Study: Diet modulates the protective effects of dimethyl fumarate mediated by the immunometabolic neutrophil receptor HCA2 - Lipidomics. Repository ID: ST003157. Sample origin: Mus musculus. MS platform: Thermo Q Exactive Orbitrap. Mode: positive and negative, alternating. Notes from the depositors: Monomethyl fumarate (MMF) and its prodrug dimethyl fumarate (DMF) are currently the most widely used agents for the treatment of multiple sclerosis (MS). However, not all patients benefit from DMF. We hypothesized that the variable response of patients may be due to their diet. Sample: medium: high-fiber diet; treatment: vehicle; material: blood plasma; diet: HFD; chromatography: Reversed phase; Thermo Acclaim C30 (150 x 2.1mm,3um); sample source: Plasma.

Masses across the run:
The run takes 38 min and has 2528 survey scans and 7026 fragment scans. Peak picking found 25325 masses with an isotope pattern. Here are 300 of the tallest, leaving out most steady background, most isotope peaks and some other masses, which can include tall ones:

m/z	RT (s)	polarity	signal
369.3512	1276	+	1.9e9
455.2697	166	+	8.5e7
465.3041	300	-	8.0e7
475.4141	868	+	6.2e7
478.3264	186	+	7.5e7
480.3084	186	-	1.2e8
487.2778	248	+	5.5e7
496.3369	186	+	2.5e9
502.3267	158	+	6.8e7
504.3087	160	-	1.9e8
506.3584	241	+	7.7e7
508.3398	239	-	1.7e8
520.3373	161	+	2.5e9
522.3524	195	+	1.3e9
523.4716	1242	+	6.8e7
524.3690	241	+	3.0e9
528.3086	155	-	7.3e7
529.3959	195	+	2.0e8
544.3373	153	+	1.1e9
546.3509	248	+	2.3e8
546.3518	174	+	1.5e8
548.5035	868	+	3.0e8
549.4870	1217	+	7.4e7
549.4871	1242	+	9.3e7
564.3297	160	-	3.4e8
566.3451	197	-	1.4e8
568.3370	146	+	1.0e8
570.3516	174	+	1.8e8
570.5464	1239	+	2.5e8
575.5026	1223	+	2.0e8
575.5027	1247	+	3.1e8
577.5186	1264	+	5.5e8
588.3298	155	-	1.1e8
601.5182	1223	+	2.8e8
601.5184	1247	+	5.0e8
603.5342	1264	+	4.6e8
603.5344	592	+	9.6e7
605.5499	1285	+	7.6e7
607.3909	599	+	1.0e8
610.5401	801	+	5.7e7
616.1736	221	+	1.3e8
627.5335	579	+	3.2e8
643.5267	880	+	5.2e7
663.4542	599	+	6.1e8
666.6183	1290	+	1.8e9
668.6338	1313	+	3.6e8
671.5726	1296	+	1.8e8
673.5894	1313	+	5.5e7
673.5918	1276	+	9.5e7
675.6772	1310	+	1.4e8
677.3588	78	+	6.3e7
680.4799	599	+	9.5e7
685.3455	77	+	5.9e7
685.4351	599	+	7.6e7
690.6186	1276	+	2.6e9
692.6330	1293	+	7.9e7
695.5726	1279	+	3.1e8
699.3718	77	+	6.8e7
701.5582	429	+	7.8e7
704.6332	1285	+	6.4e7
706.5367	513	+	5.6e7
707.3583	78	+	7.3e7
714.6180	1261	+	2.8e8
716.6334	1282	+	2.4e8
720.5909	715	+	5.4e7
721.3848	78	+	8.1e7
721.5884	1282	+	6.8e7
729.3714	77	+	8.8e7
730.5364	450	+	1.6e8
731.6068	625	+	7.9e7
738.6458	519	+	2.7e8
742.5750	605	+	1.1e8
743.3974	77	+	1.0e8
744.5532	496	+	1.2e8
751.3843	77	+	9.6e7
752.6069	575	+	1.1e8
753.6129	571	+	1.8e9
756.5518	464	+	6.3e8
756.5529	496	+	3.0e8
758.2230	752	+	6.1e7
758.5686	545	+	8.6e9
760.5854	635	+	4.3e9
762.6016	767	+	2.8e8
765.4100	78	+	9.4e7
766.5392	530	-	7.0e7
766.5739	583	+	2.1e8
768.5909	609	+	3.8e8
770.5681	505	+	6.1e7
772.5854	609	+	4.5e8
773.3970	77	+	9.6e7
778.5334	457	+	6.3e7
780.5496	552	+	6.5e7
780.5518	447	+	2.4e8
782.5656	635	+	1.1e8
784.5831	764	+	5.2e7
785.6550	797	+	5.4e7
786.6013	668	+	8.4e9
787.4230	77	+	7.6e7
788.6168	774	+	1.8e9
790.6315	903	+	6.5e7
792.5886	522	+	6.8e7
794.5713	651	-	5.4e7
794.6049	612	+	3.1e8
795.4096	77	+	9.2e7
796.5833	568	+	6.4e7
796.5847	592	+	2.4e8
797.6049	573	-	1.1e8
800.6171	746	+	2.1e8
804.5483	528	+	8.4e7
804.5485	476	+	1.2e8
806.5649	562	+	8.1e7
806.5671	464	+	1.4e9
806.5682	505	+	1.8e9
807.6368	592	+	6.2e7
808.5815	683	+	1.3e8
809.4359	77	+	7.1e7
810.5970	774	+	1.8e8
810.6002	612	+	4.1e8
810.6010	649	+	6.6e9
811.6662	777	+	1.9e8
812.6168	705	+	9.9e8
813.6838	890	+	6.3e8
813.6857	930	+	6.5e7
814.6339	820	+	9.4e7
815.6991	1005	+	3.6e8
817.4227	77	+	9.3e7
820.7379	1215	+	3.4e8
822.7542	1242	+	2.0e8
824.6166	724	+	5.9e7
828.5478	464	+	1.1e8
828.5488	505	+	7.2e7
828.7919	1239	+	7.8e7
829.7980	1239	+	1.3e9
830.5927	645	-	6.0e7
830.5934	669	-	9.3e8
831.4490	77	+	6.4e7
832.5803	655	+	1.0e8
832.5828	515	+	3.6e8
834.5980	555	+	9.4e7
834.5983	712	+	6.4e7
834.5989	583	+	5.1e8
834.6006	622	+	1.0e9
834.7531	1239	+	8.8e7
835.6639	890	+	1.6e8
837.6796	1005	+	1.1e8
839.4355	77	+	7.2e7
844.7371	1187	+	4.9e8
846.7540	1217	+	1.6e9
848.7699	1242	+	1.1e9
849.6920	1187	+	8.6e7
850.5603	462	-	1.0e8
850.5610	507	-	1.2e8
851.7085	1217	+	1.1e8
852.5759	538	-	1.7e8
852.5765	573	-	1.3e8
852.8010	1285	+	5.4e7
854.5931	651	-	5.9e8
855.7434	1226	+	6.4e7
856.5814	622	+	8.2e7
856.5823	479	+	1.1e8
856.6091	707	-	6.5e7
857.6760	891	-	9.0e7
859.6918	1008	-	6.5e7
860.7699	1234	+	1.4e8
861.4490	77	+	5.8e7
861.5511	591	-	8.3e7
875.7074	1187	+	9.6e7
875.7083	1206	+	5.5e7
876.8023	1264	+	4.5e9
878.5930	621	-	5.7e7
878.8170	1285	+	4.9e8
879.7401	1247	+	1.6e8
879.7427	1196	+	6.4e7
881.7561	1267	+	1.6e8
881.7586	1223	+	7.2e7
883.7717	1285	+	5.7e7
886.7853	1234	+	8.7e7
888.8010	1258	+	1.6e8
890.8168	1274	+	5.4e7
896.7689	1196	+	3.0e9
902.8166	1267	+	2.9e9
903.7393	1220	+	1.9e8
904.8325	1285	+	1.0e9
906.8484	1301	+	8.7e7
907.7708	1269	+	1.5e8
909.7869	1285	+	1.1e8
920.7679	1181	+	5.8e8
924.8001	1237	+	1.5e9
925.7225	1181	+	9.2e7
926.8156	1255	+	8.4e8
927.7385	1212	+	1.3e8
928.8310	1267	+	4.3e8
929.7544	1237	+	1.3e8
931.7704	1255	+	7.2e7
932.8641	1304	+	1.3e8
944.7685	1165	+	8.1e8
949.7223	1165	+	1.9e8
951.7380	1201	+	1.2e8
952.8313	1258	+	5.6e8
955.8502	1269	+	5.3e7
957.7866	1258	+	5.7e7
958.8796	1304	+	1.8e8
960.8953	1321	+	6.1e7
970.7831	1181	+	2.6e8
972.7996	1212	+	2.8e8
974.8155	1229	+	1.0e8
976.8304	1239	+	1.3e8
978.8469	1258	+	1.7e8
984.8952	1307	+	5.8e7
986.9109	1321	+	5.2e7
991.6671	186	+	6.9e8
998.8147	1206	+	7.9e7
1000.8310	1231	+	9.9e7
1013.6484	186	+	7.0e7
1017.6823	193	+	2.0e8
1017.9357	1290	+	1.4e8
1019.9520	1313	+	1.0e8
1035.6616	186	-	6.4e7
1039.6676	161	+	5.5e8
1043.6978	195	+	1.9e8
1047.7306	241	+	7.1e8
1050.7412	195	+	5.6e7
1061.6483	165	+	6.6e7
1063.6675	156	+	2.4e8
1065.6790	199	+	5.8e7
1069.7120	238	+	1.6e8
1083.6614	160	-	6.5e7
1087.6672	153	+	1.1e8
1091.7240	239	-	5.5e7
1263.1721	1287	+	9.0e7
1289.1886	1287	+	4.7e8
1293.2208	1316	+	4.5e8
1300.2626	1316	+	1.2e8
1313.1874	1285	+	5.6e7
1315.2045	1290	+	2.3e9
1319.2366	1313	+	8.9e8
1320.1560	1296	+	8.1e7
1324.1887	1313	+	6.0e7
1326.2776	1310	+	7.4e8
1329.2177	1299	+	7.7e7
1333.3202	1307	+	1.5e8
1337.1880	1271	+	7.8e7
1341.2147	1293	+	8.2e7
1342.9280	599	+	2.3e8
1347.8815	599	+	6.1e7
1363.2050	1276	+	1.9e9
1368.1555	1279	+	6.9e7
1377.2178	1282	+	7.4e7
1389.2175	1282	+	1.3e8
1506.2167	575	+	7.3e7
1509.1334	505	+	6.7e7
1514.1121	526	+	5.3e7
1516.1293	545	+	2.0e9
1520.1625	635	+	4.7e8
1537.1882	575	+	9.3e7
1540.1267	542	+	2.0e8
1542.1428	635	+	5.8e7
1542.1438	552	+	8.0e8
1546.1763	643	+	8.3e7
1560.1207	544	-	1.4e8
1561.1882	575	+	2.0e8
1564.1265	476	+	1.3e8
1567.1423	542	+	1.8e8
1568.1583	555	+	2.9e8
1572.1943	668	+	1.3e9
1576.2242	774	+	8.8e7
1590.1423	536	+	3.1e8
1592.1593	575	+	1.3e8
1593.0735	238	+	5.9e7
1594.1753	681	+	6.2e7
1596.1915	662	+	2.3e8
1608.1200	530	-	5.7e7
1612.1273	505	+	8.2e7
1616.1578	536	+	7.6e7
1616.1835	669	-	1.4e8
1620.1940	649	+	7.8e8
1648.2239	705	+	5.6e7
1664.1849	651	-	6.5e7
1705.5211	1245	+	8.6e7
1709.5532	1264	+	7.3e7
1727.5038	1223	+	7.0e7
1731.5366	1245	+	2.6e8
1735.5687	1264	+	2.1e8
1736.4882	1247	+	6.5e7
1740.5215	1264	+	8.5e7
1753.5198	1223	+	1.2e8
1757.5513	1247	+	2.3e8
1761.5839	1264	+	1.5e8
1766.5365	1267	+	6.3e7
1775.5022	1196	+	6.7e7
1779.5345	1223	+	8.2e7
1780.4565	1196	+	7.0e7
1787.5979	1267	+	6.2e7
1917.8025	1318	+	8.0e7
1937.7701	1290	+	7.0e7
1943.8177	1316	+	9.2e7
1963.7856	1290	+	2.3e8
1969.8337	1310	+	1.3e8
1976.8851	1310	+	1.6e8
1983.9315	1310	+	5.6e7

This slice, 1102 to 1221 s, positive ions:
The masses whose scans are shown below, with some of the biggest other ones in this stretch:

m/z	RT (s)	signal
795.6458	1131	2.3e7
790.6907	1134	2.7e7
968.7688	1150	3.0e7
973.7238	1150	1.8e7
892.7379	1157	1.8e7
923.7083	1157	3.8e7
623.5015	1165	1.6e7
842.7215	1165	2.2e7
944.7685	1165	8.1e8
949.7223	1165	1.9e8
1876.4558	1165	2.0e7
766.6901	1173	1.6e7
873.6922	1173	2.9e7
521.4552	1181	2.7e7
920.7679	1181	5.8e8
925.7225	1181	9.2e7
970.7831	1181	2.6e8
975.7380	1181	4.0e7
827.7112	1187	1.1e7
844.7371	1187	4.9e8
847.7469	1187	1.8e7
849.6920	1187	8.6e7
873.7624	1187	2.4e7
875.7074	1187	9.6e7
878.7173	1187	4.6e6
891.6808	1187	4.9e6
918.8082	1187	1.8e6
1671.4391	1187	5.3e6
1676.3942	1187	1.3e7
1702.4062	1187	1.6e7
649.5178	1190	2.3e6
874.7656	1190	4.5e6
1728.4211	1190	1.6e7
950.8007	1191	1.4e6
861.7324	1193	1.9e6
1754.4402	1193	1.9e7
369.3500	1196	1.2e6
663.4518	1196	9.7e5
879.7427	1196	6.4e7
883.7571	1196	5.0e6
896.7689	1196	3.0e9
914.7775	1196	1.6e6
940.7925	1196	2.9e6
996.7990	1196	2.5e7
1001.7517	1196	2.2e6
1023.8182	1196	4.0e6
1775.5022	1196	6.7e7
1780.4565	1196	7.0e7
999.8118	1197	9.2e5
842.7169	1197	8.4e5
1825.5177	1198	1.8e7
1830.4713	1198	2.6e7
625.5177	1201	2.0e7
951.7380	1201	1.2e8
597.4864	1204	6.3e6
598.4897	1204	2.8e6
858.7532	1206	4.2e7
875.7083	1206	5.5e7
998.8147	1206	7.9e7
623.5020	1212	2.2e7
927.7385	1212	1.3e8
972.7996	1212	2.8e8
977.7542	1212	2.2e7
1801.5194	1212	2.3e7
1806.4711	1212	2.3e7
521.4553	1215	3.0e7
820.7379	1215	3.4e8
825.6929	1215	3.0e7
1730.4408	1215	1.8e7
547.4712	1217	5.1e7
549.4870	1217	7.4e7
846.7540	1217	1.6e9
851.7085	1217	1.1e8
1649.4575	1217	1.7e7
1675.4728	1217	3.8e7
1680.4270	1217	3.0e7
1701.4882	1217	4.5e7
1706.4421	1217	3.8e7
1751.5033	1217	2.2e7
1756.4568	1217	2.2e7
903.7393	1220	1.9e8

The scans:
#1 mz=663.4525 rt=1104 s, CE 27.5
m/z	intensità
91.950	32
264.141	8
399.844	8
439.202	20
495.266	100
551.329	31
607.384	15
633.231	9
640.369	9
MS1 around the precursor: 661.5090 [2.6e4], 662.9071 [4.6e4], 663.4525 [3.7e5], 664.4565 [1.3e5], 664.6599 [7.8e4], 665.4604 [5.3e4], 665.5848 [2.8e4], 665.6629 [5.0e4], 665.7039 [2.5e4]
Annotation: [M+H]+ of C42H63O4P; best candidate, uncertain: Tris(2,4-di-tert-butylphenyl)phosphate, CC(C)(C)c1ccc(OP(=O)(Oc2ccc(C(C)(C)C)cc2C(C)(C)C)Oc2ccc(C(C)(C)C)cc2C(C)(C)C)c(C(C)(C)C)c1. This scan alone may not settle the call. Confidence 0.64.
Peaks:
551.329 = C34H48O4P+
495.266 = C30H40O4P+
439.202 = C26H32O4P+
Structure candidates for C42H63O4P [M+H]+, most likely first:
Tris(2,4-di-tert-butylphenyl)phosphate, CC(C)(C)c1ccc(OP(=O)(Oc2ccc(C(C)(C)C)cc2C(C)(C)C)Oc2ccc(C(C)(C)C)cc2C(C)(C)C)c(C(C)(C)C)c1 64%
tris(3,5-ditert-butylphenyl) phosphate, CC(C)(C)c1cc(OP(=O)(Oc2cc(C(C)(C)C)cc(C(C)(C)C)c2)Oc2cc(C(C)(C)C)cc(C(C)(C)C)c2)cc(C(C)(C)C)c1 6%
other 30%

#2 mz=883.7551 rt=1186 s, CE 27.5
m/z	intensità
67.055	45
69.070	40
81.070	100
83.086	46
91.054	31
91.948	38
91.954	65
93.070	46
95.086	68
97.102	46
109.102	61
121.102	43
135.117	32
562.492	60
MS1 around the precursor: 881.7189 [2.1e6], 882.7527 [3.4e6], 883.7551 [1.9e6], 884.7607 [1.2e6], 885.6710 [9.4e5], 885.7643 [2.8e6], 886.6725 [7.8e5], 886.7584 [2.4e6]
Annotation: The ion is C56H100NO6+. Confidence 0.92. Likely class: Glycerolipids. The selected precursor is its M+1 isotope peak.

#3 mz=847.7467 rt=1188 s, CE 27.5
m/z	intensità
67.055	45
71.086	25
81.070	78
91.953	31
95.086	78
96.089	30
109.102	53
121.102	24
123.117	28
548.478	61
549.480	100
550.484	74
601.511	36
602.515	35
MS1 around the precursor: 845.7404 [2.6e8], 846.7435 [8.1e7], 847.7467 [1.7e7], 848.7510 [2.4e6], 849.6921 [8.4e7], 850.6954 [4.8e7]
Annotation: Ion formula probably C52H99N2O6+. Another ion of the same compound would help confirm this. Confidence 0.75.
Peaks:
602.515 = C38H68NO4+
550.484 = C34H64NO4+
123.117 = C9H15+
121.102 = C9H13+
109.102 = C8H13+
95.086 = C7H11+
81.070 = C6H9+
71.086 = C5H11+
67.055 = C5H7+

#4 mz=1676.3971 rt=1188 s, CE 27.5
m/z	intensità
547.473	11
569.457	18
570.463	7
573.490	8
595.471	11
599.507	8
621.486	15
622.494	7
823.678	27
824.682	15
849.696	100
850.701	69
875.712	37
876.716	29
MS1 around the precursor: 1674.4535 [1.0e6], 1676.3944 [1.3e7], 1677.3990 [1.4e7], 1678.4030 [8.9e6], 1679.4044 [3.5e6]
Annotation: The ion is C106H188NaO12+. Another ion of the same compound would help confirm this. Some main peaks are unassigned, so the spectrum may be mixed.

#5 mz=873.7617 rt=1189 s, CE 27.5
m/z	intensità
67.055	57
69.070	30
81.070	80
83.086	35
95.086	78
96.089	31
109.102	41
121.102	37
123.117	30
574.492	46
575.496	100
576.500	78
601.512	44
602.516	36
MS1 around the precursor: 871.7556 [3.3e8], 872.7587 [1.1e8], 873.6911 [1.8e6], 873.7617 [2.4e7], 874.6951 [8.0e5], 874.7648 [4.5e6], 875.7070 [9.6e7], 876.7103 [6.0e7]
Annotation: Ion formula probably C54H101N2O6+. Another ion of the same compound would help confirm this. Confidence 0.72.
Peaks:
602.516 = C38H68NO4+
601.512 = C34H69N2O6+
576.500 = C36H66NO4+
123.117 = C9H15+
121.102 = C9H13+
109.102 = C8H13+
95.086 = C7H11+
83.086 = C6H11+
81.070 = C6H9+
69.070 = C5H9+
67.055 = C5H7+

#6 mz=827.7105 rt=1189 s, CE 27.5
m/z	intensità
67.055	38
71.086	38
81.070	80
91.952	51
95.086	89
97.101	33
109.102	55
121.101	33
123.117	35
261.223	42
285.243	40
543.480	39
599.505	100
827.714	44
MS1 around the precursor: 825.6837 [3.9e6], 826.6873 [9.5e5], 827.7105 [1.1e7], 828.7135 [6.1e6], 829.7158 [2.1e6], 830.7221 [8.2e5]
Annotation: Ion formula probably C53H95O6+.
Peaks:
827.714 = C53H95O6+ (precursor)
599.505 = C39H67O4+
543.480 = C36H63O3+
285.243 = C17H33O3+
261.223 = C18H29O+
123.117 = C9H15+
121.101 = C9H13+
109.102 = C8H13+
97.101 = C7H13+
95.086 = C7H11+
81.070 = C6H9+
71.086 = C5H11+
67.055 = C5H7+

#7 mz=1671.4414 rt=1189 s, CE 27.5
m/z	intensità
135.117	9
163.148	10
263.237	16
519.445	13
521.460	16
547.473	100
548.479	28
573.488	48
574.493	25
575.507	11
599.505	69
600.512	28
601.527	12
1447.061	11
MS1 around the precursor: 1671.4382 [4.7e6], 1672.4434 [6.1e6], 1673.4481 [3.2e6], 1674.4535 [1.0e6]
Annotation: Appears at about the same time as scan 6, and together they fit one molecule, C53H94O6, as [M+H]+ there and [2M+NH4]+ here. So this ion is probably C106H192NO12+.

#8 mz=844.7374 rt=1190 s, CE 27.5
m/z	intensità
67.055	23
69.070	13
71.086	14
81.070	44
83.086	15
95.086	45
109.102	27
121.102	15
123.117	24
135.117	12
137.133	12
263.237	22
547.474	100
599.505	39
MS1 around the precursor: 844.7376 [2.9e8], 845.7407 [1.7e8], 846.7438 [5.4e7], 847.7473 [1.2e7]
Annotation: Comes out with scan 6, and the two masses fit one molecule, C53H94O6, as [M+H]+ there and [M+NH4]+ here. Lipid: TG 50:4 (C53H94O6, [M+NH4]+).
Peaks:
599.505 = C39H67O4+
547.474 = C35H63O4+
263.237 = C18H31O+
137.133 = C10H17+
135.117 = C10H15+
123.117 = C9H15+
121.102 = C9H13+
109.102 = C8H13+
95.086 = C7H11+
83.086 = C6H11+
81.070 = C6H9+
71.086 = C5H11+
69.070 = C5H9+
67.055 = C5H7+

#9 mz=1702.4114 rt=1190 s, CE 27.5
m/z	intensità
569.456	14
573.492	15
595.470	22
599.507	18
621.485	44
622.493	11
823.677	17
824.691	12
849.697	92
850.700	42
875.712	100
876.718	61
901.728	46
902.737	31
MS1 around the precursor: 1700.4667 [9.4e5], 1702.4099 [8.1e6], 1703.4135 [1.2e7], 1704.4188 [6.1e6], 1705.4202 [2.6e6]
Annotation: Ion formula probably C110H189O12+. Another ion of the same compound would help confirm this. Some main peaks are unassigned, so the spectrum may be mixed.

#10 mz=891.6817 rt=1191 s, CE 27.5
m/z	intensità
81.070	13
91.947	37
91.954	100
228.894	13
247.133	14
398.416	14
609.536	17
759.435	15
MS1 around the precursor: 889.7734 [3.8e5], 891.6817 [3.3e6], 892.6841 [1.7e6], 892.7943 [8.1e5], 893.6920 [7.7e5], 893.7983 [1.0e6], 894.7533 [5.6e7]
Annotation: Ion formula probably C55H96KO6+. Another ion of the same compound would help confirm this. Some main peaks are unassigned, so the spectrum may be mixed.

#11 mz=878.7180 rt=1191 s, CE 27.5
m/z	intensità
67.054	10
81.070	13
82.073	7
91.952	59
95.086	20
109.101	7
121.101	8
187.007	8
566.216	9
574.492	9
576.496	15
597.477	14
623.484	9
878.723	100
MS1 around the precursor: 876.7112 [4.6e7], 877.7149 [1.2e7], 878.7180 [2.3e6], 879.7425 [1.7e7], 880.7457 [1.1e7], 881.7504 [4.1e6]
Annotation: The ion is C54H97NNaO6+. Another ion of the same compound would help confirm this.

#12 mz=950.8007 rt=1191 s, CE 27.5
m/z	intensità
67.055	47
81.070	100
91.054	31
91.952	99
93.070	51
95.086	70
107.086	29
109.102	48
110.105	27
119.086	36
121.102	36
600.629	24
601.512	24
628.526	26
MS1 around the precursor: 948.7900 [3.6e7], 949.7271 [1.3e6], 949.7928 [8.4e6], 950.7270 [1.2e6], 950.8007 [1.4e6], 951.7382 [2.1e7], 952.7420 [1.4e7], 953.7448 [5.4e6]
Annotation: By mass alone: 121.102 C9H13+, 119.086 C9H11+, 109.102 C8H13+, 107.086 C8H11+, 95.086 C7H11+, 93.070 C7H9+, 91.054 C7H7+, 81.070 C6H9+, 67.055 C5H7+.

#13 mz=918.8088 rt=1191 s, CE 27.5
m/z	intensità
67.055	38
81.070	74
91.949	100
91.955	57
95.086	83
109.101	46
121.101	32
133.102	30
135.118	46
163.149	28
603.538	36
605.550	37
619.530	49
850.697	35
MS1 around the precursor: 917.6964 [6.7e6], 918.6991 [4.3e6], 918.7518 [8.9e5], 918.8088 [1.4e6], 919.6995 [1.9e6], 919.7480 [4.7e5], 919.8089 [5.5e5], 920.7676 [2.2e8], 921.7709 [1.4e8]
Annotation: By mass alone: 163.149 C12H19+, 135.118 C10H15+, 133.102 C10H13+, 121.101 C9H13+, 95.086 C7H11+, 81.070 C6H9+, 67.055 C5H7+. The spectrum may be mixed.

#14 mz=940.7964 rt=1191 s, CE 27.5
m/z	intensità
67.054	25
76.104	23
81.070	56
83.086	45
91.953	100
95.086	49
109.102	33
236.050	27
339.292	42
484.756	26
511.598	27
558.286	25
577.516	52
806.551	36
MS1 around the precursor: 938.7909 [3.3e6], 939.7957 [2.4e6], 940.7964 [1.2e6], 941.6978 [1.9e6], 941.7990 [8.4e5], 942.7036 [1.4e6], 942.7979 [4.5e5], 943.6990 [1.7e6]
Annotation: Ion formula probably C59H106NO7+.

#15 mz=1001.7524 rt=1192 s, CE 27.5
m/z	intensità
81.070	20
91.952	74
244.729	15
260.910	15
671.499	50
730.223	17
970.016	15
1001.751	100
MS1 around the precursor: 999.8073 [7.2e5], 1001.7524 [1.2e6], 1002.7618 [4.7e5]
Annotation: The ion is C65H102NaO6+. Another ion of the same compound would help confirm this.

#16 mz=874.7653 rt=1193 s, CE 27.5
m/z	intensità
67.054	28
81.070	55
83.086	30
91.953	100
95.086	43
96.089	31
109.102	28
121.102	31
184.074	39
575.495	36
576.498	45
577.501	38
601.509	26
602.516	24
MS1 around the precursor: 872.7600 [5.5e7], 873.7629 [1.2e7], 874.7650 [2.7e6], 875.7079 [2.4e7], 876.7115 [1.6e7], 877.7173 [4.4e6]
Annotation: By mass alone: 121.102 C9H13+, 109.102 C8H13+, 95.086 C7H11+, 83.086 C6H11+, 81.070 C6H9+, 67.054 C5H7+.

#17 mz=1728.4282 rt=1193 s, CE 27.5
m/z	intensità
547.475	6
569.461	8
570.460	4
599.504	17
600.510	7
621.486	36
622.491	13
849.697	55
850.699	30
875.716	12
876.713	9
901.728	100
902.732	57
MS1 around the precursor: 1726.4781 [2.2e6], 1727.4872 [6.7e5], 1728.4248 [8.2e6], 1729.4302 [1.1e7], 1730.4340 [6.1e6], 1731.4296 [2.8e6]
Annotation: Ion formula probably C110H192NaO12+. Another ion of the same compound would help confirm this. Some main peaks are unassigned, so the spectrum may be mixed.

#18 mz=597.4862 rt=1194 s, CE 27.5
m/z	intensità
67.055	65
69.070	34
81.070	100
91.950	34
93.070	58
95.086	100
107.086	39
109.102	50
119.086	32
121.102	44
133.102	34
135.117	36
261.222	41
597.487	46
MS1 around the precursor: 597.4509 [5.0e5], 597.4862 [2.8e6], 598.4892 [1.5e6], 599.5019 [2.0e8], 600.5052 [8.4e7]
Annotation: Ion formula probably C39H65O4+.
Peaks:
597.487 = C39H65O4+ (precursor)
261.222 = C18H29O+
135.117 = C10H15+
133.102 = C10H13+
121.102 = C9H13+
119.086 = C9H11+
109.102 = C8H13+
107.086 = C8H11+
95.086 = C7H11+
93.070 = C7H9+
81.070 = C6H9+
69.070 = C5H9+
67.055 = C5H7+

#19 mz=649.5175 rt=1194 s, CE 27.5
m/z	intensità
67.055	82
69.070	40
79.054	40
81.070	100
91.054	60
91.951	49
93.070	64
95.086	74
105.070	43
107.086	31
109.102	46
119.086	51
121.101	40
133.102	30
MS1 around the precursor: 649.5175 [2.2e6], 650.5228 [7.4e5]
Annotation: Likely formula C43H70O5 ([M+H-H2O]+, ion C43H69O4+). Confidence 0.86. Likely class: Glycerolipids.
Peaks:
133.102 = C10H13+
121.101 = C9H13+
119.086 = C9H11+
109.102 = C8H13+
107.086 = C8H11+
105.070 = C8H9+
95.086 = C7H11+
93.070 = C7H9+
91.054 = C7H7+
81.070 = C6H9+
79.054 = C6H7+
69.070 = C5H9+
67.055 = C5H7+

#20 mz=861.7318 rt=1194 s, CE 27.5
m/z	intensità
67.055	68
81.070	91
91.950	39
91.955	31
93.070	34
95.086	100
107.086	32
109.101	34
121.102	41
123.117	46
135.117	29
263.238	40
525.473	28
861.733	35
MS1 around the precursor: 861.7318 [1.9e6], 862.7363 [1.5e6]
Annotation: Ion formula probably C57H97O5+. Another ion of the same compound would help confirm this. Confidence 0.78.
Peaks:
861.733 = C57H97O5+ (precursor)
263.238 = C18H31O+
135.117 = C10H15+
123.117 = C9H15+
121.102 = C9H13+
109.101 = C8H13+
107.086 = C8H11+
95.086 = C7H11+
93.070 = C7H9+
81.070 = C6H9+
67.055 = C5H7+

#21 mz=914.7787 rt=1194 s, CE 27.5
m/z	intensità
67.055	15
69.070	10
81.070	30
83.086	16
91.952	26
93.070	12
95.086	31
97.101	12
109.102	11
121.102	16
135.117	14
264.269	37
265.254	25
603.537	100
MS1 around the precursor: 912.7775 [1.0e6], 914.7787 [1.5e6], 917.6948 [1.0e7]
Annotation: Ion formula probably C57H104NO7+. This scan alone may not settle the call. Confidence 0.90.
Peaks:
603.537 = C39H71O4+
265.254 = C18H33O+
264.269 = C18H34N+
135.117 = C10H15+
121.102 = C9H13+
109.102 = C8H13+
97.101 = C7H13+
95.086 = C7H11+
93.070 = C7H9+
83.086 = C6H11+
81.070 = C6H9+
69.070 = C5H9+
67.055 = C5H7+

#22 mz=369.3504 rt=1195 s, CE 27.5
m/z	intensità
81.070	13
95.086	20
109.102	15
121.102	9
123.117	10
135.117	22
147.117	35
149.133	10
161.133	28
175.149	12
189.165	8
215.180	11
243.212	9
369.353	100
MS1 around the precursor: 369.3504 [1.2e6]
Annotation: The ion is C27H45+. Confidence 1.00. Likely class: Steroids and steroid derivatives.
Peaks:
369.353 = C27H45+ (precursor)
243.212 = C18H27+
215.180 = C16H23+
189.165 = C14H21+
175.149 = C13H19+
161.133 = C12H17+
149.133 = C11H17+
147.117 = C11H15+
135.117 = C10H15+
123.117 = C9H15+
121.102 = C9H13+
109.102 = C8H13+
95.086 = C7H11+
81.070 = C6H9+

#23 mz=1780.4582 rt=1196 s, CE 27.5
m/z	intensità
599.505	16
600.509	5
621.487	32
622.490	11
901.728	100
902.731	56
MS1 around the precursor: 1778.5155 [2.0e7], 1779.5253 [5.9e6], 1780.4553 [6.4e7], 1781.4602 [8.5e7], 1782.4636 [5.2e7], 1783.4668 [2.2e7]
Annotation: The ion is C114H196NaO12+. Another ion of the same compound would help confirm this. Some main peaks are unassigned, so the spectrum may be mixed.

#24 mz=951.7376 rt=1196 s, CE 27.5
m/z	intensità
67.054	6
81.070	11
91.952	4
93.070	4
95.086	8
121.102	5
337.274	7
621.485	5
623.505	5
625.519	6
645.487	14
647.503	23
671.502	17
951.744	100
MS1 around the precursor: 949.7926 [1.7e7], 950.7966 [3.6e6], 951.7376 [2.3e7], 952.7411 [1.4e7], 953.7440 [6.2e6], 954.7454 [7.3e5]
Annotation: Ion formula probably C61H100NaO6+.
Peaks:
951.744 = C61H100NaO6+ (precursor)
121.102 = C9H13+
95.086 = C7H11+
93.070 = C7H9+
81.070 = C6H9+
67.054 = C5H7+

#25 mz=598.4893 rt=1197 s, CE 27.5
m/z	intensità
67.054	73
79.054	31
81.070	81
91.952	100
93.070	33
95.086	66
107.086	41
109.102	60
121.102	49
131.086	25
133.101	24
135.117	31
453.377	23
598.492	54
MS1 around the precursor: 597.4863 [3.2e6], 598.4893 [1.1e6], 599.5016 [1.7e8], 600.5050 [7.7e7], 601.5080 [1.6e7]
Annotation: The ion is C39H65O4+. Confidence 0.97. Likely class: Glycerolipids. The selected precursor is its M+1 isotope peak.

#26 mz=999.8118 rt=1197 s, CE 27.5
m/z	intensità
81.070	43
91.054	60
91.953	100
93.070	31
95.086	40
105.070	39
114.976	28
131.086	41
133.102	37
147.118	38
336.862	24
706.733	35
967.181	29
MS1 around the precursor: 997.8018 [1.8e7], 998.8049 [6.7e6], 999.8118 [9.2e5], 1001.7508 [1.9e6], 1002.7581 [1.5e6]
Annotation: Ion formula probably C64H107N2O6+. Another ion of the same compound would help confirm this. Confidence 0.72.
Peaks:
147.118 = C11H15+
133.102 = C10H13+
131.086 = C10H11+
105.070 = C8H9+
95.086 = C7H11+
93.070 = C7H9+
91.054 = C7H7+
81.070 = C6H9+

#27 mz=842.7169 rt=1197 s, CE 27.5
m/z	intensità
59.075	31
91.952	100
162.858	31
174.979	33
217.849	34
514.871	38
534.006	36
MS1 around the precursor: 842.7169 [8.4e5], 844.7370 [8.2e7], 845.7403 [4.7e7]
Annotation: Ion formula probably C53H96NO6+. This scan alone may not settle the call. Some main peaks are unassigned, so the spectrum may be mixed.

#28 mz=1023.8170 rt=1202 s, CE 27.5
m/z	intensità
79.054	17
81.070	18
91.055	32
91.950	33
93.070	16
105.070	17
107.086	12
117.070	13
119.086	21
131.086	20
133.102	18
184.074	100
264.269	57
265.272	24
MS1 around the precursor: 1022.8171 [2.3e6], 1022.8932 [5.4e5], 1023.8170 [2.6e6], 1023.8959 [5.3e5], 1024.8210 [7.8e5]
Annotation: By mass alone: 133.102 C10H13+, 131.086 C10H11+, 119.086 C9H11+, 117.070 C9H9+, 107.086 C8H11+, 105.070 C8H9+, 93.070 C7H9+, 91.055 C7H7+, 81.070 C6H9+, 79.054 C6H7+.

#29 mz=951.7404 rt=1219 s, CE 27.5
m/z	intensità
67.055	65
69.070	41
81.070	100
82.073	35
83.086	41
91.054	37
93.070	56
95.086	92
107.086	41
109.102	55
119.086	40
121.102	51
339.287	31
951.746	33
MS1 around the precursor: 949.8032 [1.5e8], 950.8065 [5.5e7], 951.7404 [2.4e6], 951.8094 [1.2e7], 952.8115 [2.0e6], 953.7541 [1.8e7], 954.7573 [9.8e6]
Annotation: Ion formula probably C61H100NaO6+. Another ion of the same compound would help confirm this. Confidence 0.52. The spectrum may be mixed.
Peaks:
951.746 = C61H100NaO6+ (precursor)
339.287 = C19H40NaO3+
121.102 = C9H13+
119.086 = C9H11+
109.102 = C8H13+
107.086 = C8H11+
95.086 = C7H11+
93.070 = C7H9+
91.054 = C7H7+
83.086 = C6H11+
81.070 = C6H9+
69.070 = C5H9+
67.055 = C5H7+

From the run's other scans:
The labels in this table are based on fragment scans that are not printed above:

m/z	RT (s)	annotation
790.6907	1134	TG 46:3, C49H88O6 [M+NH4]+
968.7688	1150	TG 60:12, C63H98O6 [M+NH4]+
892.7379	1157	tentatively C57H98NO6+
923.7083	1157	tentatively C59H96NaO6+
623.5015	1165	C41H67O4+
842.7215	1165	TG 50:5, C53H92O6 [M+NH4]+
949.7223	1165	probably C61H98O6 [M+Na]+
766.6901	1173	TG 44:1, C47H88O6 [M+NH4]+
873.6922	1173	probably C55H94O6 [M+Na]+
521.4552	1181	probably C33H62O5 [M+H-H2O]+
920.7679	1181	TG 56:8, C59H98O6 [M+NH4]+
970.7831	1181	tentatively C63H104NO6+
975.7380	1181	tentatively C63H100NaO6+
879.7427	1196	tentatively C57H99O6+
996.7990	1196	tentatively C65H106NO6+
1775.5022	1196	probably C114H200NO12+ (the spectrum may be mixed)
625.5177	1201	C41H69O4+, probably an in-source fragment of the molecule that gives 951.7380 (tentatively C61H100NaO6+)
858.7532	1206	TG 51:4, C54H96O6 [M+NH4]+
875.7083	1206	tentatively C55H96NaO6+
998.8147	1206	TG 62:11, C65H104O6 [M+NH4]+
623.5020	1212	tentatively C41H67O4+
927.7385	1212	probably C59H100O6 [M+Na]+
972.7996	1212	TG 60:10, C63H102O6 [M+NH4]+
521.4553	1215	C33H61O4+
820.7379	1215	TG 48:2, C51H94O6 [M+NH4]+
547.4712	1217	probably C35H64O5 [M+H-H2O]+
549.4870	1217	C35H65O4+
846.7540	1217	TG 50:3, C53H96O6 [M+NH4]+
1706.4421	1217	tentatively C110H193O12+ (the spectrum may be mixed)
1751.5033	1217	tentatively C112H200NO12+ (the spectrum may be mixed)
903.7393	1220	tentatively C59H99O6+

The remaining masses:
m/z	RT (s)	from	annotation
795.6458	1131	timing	probably [M+Na]+ of the molecule that gives 790.6907 (TG 46:3)
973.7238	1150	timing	probably [M+Na]+ of the molecule that gives 968.7688 (TG 60:12)
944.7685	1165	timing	probably [M+NH4]+ of the molecule that gives 949.7223 (C61H98O6)
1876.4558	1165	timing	probably [2M+Na]+ of the molecule that gives 949.7223 (C61H98O6)
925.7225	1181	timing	probably [M+Na]+ of the molecule that gives 920.7679 (TG 56:8)
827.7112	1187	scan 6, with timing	probably [M+H]+ of the molecule that gives 844.7371 (TG 50:4)
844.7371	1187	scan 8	TG 50:4, C53H94O6 [M+NH4]+
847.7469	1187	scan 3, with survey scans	probably an isotope peak of 844.7371, and not the ion that its scan alone suggests
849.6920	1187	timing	probably [M+Na]+ of the molecule that gives 844.7371 (TG 50:4)
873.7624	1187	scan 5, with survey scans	probably an isotope peak of 870.7529, and not the ion that its scan alone suggests
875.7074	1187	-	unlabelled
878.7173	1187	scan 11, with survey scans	probably an isotope peak of 875.7074, and not the ion that its scan alone suggests
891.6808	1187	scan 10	tentatively C55H96KO6+ (the spectrum may be mixed)
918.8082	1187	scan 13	unlabelled
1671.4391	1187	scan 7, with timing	probably [2M+NH4]+ of the molecule that gives 844.7371 (TG 50:4)
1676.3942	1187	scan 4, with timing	probably [2M+Na]+ of the molecule that gives 844.7371 (TG 50:4)
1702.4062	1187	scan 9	tentatively C110H189O12+ (the spectrum may be mixed)
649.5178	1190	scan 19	probably C43H70O5 [M+H-H2O]+
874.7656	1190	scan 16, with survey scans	probably an isotope peak of 870.7529
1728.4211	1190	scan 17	tentatively C110H192NaO12+ (the spectrum may be mixed)
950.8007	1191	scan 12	unlabelled
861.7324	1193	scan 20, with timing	probably [M+H-H2O]+ of the molecule that gives 879.7427 (tentatively C57H98O6)
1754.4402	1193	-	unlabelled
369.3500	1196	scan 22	C27H45+
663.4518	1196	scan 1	tentatively Tris(2,4-di-tert-butylphenyl)phosphate, C42H63O4P [M+H]+, usually a lab contaminant
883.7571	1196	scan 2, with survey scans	probably an isotope peak of 882.7522
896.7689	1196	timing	probably [M+NH4]+ of the molecule that gives 879.7427 (tentatively C57H98O6)
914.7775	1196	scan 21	tentatively C57H104NO7+
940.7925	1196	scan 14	tentatively C59H106NO7+
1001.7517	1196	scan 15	probably C65H102NaO6+
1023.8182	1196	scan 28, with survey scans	probably an isotope peak of 1022.8161
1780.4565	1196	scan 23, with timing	probably [2M+Na]+ of the molecule that gives 879.7427 (tentatively C57H98O6)
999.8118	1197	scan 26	tentatively C64H107N2O6+
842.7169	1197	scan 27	tentatively C53H96NO6+ (the spectrum may be mixed)
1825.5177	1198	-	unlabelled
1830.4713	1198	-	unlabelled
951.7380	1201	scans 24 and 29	tentatively C61H100NaO6+
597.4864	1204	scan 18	tentatively C39H65O4+
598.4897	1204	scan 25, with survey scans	probably an isotope peak of 597.4864
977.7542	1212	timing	probably [M+Na]+ of the molecule that gives 972.7996 (TG 60:10)
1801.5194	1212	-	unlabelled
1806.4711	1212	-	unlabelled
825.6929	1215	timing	probably [M+Na]+ of the molecule that gives 820.7379 (TG 48:2)
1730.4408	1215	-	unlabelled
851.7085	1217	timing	probably [M+Na]+ of the molecule that gives 846.7540 (TG 50:3)
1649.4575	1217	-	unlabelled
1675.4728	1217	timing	probably [2M+NH4]+ of the molecule that gives 846.7540 (TG 50:3)
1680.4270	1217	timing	probably [2M+Na]+ of the molecule that gives 846.7540 (TG 50:3)
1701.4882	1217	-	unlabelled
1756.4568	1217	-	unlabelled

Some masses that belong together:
- At 1134 s, 2 masses probably come from one molecule, TG 46:3 (C49H88O6): 790.6907 [M+NH4]+ and 795.6458 [M+Na]+.
- At 1150 s, 2 masses probably come from one molecule, TG 60:12 (C63H98O6): 968.7688 [M+NH4]+ and 973.7238 [M+Na]+.
- At 1165 s, 3 masses probably come from one molecule, C61H98O6: 949.7223 [M+Na]+, 944.7685 [M+NH4]+ and 1876.4558 [2M+Na]+.
- At 1181 s, 2 masses probably come from one molecule, TG 56:8 (C59H98O6): 920.7679 [M+NH4]+ and 925.7225 [M+Na]+.
- At 1187 s, 5 masses probably come from one molecule, TG 50:4 (C53H94O6): 844.7371 [M+NH4]+, 827.7112 [M+H]+, 849.6920 [M+Na]+, 1676.3942 [2M+Na]+ and 1671.4391 [2M+NH4]+.
- At 1196 s, 4 masses probably come from one molecule, C57H98O6: 879.7427 [M+H]+, 896.7689 [M+NH4]+, 861.7324 [M+H-H2O]+ and 1780.4565 [2M+Na]+.
- At 1212 s, 2 masses probably come from one molecule, TG 60:10 (C63H102O6): 972.7996 [M+NH4]+ and 977.7542 [M+Na]+.
- At 1215 s, 2 masses probably come from one molecule, TG 48:2 (C51H94O6): 820.7379 [M+NH4]+ and 825.6929 [M+Na]+.
- At 1217 s, 4 masses probably come from one molecule, TG 50:3 (C53H96O6): 846.7540 [M+NH4]+, 851.7085 [M+Na]+, 1680.4270 [2M+Na]+ and 1675.4728 [2M+NH4]+.